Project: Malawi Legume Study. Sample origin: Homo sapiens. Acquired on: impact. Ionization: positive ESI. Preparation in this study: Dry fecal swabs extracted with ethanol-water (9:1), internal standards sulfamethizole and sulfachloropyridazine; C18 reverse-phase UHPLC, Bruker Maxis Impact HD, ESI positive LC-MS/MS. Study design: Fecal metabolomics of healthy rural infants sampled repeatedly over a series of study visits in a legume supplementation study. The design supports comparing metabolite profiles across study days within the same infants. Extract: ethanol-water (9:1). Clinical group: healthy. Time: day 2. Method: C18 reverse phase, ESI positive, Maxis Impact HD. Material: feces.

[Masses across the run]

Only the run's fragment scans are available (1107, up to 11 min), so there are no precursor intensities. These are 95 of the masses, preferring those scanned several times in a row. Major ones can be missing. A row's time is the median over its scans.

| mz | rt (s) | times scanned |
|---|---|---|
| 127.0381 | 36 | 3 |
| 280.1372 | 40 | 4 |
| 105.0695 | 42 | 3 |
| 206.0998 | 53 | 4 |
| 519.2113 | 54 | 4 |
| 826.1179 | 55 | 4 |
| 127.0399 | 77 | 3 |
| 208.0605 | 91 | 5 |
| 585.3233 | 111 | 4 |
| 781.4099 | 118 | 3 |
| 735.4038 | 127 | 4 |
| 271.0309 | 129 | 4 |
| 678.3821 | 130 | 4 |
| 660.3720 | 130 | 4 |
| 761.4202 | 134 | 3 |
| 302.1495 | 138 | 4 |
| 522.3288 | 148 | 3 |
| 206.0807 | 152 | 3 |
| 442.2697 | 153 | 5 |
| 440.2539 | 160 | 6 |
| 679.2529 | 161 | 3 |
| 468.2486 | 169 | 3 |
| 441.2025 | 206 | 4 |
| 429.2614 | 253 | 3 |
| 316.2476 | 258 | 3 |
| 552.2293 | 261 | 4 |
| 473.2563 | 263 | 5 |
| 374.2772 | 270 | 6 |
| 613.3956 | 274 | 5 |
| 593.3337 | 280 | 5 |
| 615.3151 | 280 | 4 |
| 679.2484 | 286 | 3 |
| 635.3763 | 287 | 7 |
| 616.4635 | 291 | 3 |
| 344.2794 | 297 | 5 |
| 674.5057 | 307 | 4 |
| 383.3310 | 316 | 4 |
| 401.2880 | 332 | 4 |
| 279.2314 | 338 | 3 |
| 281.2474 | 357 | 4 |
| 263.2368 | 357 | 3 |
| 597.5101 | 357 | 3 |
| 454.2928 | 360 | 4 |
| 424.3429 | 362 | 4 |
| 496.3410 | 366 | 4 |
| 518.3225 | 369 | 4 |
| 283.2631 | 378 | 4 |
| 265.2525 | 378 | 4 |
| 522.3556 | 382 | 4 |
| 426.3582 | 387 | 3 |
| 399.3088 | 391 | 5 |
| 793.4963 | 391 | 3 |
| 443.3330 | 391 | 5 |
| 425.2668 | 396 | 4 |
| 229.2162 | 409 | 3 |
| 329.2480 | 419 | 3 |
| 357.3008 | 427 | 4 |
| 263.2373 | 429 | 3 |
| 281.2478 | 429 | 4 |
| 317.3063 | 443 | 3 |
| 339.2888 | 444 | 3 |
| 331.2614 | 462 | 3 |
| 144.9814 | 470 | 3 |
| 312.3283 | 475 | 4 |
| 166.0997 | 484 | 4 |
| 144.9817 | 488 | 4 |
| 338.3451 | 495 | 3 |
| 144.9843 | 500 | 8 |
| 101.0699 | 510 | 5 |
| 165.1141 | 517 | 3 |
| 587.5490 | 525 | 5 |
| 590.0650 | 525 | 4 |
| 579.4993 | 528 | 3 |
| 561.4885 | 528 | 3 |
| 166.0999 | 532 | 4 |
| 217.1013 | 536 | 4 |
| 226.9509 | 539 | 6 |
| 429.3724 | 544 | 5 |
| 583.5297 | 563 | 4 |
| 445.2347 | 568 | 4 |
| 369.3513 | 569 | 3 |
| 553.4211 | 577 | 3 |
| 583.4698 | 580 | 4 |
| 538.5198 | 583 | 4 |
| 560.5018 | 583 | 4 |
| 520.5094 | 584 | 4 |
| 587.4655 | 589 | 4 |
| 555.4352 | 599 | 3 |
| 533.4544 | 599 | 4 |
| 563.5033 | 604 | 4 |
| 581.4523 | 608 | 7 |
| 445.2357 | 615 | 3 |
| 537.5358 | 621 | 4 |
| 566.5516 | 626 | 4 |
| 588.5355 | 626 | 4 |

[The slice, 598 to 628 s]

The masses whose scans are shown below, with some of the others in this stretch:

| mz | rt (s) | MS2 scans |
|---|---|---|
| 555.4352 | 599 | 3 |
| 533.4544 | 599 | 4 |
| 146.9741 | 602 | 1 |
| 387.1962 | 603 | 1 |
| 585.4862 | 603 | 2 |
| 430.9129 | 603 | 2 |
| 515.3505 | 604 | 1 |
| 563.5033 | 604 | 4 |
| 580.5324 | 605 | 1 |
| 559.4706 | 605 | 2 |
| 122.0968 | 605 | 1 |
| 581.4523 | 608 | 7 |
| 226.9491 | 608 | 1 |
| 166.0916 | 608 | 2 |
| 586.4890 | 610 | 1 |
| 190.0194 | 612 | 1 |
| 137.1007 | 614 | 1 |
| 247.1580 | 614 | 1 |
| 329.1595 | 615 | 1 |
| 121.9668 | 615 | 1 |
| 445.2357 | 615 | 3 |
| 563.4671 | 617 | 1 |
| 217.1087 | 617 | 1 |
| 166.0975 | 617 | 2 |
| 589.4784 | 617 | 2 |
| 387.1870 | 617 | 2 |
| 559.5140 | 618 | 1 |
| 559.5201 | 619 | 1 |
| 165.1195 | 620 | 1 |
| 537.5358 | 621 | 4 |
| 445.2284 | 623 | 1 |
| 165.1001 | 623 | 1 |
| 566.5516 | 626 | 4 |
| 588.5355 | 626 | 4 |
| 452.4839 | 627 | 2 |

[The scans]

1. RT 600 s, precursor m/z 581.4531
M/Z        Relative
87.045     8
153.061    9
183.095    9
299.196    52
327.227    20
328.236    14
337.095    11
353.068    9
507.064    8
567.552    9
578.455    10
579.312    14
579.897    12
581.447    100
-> Tentative composition C36H62NaO4+. This scan alone may not settle the call.

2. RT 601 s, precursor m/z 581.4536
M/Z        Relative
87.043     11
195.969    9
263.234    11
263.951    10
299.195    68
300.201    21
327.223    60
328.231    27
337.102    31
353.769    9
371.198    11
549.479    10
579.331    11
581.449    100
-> Tentative composition C36H62NaO4+. This scan alone may not settle the call.

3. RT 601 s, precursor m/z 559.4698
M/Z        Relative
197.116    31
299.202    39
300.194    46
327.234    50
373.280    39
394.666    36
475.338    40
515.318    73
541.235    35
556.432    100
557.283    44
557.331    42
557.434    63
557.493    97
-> Tentative composition C36H63O4+. This scan alone may not settle the call.

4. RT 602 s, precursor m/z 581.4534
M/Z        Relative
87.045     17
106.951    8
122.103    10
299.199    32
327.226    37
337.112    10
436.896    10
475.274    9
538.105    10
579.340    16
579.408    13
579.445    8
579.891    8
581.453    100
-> Tentative composition C36H62NaO4+. This scan alone may not settle the call.

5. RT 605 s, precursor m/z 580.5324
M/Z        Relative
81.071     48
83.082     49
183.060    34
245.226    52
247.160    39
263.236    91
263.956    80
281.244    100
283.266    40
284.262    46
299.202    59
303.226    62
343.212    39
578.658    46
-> Tentative composition C36H70NO4+. This scan alone may not settle the call. Some main peaks are unassigned, so the spectrum may be mixed.

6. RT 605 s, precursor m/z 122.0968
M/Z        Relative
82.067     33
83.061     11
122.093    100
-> The ion is C8H12N+. This scan alone may not settle the call.

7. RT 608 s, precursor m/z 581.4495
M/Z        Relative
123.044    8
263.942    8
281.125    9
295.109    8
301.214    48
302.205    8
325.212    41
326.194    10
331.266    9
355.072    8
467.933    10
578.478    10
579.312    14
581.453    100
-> Tentative composition C36H62NaO4+. This scan alone may not settle the call.

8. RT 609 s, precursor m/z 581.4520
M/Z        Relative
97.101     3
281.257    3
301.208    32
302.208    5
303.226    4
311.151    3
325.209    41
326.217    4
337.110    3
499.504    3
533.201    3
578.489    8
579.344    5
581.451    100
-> Tentative composition C36H62NaO4+. This scan alone may not settle the call.

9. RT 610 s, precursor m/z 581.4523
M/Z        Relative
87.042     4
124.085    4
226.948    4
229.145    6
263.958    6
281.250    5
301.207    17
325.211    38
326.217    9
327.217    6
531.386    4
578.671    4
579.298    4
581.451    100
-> Tentative composition C36H62NaO4+. This scan alone may not settle the call. Confidence 0.70.
Peaks: 87.042 C4H7O2+; 229.145 C12H21O4+; 281.250 C18H33O2+; 325.211 C20H30NaO2+; 581.451 C36H62NaO4+ (precursor)
Possible structures for C36H62O4 [M+Na]+ (probability): CCCCCC=CCC=CCC=CCC=CCCCC(=O)OC(CCCCCCCCCCCCC)CC(=O)O: 5%; CCCCCC=CCC=CCC=CCC=CCCCC(=O)OC(CCCCCCCCCCCCCC)C(=O)O: 5%; CCCCCC=CCC=CCC=CCC=CCCCC(=O)OC(CCCCCCCC)CCCCCCC(=O)O: 4%; CCCCCC=CCC=CCC=CCC=CCCCC(=O)OC(CCCCCCCCC)CCCCCC(=O)O: 3%; CCCCCC=CCC=CCC=CCC=CCCCC(=O)OC(CCCCC)CCCCCCCCCC(=O)O: 3%; not listed: 80%

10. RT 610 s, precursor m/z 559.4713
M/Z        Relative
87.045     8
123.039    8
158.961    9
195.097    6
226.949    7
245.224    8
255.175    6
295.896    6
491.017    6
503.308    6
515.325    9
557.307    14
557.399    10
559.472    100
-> Tentative composition C36H63O4+. This scan alone may not settle the call.

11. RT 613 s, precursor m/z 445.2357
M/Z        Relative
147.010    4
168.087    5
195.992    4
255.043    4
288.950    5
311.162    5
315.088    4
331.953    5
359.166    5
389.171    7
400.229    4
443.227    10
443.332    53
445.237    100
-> Tentative composition C20H39NaO7P+. This spectrum alone may not be enough to confirm it.

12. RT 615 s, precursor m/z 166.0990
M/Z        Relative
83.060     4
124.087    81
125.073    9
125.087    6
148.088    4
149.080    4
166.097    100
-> Ion C8H12N3O+, likely [M+H]+ of C8H11N3O; structure open. This scan alone may not settle the call. Confidence 0.83.
Peaks: 83.060 C4H7N2+ (C4H5NO lost); 124.087 C6H10N3+ (C2H2O lost); 148.088 C8H10N3+ (H2O lost); 166.097 C8H12N3O+ (precursor)
Possible structures for C8H11N3O [M+H]+ (probability): CC(=O)Nc1cnc(C)nc1C (in silico): 6%; N-(2,5-dimethylpyrimidin-4-yl)acetamide, CC(=O)Nc1nc(C)ncc1C (in silico): 5%; N-(4,6-dimethylpyrimidin-2-yl)acetamide, CC(=O)Nc1nc(C)cc(C)n1: 5%; 1-(4,6-dimethyl-1,3,5-triazin-2-yl)propan-2-one, CC(=O)Cc1nc(C)nc(C)n1: 5%; not listed: 79%

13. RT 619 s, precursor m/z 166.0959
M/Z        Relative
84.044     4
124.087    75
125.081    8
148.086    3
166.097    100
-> Ion C8H12N3O+, likely [M+H]+ of C8H11N3O; structure open. Confidence 0.86.
Peaks: 84.044 C4H6NO+ (C4H6N2 lost); 124.087 C6H10N3+ (C2H2O lost); 148.086 C8H10N3+ (H2O lost); 166.097 C8H12N3O+ (precursor)
Possible structures for C8H11N3O [M+H]+ (probability): CC(=O)Nc1ccc(C)c(N)n1 (in silico): 8%; CC(=O)Nc1cc(C)cc(N)n1 (in silico): 4%; CC(=O)Nc1nc(N)ccc1C (in silico): 3%; not listed: 85%

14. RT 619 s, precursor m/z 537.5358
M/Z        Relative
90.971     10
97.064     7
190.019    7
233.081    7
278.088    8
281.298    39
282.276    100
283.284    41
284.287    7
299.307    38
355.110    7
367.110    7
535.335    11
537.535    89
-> [M+H]+ of C34H68N2O2; a weak lead is N-[2-(hexadecanoylamino)ethyl]hexadecanamide, CCCCCCCCCCCCCCCC(=O)NCCNC(=O)CCCCCCCCCCCCCCC or something close to it. Confidence 0.59. Likely class: Fatty Acyls. This scan alone may not settle the call.
Peaks: 97.064 C6H9O+; 282.276 C18H36NO+; 299.307 C18H39N2O+; 537.535 C34H69N2O2+ (precursor)

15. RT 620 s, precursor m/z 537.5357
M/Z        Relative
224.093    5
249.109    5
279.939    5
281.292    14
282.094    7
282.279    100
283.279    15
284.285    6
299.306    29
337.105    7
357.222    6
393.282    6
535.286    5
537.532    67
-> [M+H]+ of C34H68N2O2; a weak lead is N-[2-(hexadecanoylamino)ethyl]hexadecanamide, CCCCCCCCCCCCCCCC(=O)NCCNC(=O)CCCCCCCCCCCCCCC or something close to it. Confidence 0.59. Likely class: Fatty Acyls. This scan alone may not settle the call.
Peaks: 281.292 C18H37N2+; 282.279 C18H36NO+; 299.306 C18H39N2O+; 537.532 C34H69N2O2+ (precursor)

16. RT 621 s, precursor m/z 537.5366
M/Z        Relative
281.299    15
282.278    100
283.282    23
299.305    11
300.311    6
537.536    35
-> [M+H]+ of C34H68N2O2; a weak lead is N-[2-(hexadecanoylamino)ethyl]hexadecanamide, CCCCCCCCCCCCCCCC(=O)NCCNC(=O)CCCCCCCCCCCCCCC or something close to it. This scan alone may not settle the call. Confidence 0.70.
Peaks: 282.278 C18H36NO+; 299.305 C18H39N2O+; 537.536 C34H69N2O2+ (precursor)

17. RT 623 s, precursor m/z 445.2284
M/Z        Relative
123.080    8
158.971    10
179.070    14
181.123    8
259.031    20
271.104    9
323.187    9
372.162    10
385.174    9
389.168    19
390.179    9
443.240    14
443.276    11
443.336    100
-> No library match. No confident formula. Precursor loses C4H8 to 389.168.

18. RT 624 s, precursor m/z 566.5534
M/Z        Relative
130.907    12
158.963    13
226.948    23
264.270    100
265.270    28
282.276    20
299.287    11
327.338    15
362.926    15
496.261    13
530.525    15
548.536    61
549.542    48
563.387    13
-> Cer 18:1;O2/18:0, C36H71NO3, [M+H]+; ceramide by its class-specific fragments.
Peaks: 264.270 C18H34N+; 282.276 C18H36NO+; 530.525 C36H68NO+ (2 H2O lost); 548.536 C36H70NO2+ (H2O lost)

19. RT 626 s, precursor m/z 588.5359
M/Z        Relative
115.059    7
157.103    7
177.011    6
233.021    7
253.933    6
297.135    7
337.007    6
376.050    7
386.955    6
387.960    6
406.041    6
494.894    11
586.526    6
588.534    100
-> Comes out with scan 18, and together they fit one molecule, C36H71NO3, as [M+H]+ there and [M+Na]+ here. From this scan alone: Tentative composition C38H70NO3+. This scan alone may not settle the call.

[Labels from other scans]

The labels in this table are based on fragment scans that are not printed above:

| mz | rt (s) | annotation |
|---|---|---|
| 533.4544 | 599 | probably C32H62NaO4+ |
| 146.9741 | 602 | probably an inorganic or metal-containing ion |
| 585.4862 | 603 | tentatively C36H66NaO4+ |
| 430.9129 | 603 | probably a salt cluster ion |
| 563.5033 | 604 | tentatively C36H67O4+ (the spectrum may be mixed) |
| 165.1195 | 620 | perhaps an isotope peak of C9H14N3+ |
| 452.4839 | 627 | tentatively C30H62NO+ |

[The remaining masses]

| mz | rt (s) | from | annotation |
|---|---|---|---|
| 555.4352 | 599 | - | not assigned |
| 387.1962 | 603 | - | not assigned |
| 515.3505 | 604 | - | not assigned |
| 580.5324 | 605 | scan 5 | tentatively C36H70NO4+ (the spectrum may be mixed) |
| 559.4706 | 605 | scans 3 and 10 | tentatively C36H63O4+ |
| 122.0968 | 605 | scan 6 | probably C8H12N+ |
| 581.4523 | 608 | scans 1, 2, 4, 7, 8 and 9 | tentatively C36H62NaO4+ |
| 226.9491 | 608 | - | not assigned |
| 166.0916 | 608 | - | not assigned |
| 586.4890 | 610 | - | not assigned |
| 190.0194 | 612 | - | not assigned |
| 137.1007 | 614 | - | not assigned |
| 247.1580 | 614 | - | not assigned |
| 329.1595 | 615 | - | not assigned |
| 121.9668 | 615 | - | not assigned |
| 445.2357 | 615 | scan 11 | tentatively C20H39NaO7P+ |
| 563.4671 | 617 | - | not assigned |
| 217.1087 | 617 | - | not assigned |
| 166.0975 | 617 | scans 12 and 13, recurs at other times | probably C8H11N3O [M+H]+ (perhaps background, or a peak's tail) |
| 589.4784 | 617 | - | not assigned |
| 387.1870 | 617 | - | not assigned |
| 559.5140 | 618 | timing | probably [M+Na]+ of the molecule that gives 537.5358 (tentatively N-[2-(hexadecanoylamino)ethyl]hexadecanamide or an isomer), usually a lab contaminant |
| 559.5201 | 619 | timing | probably [M+Na]+ of the molecule that gives 537.5358 (tentatively N-[2-(hexadecanoylamino)ethyl]hexadecanamide or an isomer), usually a lab contaminant |
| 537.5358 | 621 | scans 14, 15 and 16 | tentatively N-[2-(hexadecanoylamino)ethyl]hexadecanamide or an isomer, C34H68N2O2 [M+H]+, usually a lab contaminant |
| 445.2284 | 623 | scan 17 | not assigned |
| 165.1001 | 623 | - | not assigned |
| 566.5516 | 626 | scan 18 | Cer 18:1;O2/18:0, C36H71NO3 [M+H]+ |
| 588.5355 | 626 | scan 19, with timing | tentatively C38H70NO3+, though it may just be [M+Na]+ of the molecule that gives 566.5516 (Cer 18:1;O2/18:0) |

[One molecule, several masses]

- At 621 s, 3 masses probably come from one molecule, tentatively N-[2-(hexadecanoylamino)ethyl]hexadecanamide or an isomer (C34H68N2O2), usually a lab contaminant: 537.5358 [M+H]+, 559.5140 [M+Na]+ and 559.5201 [M+Na]+.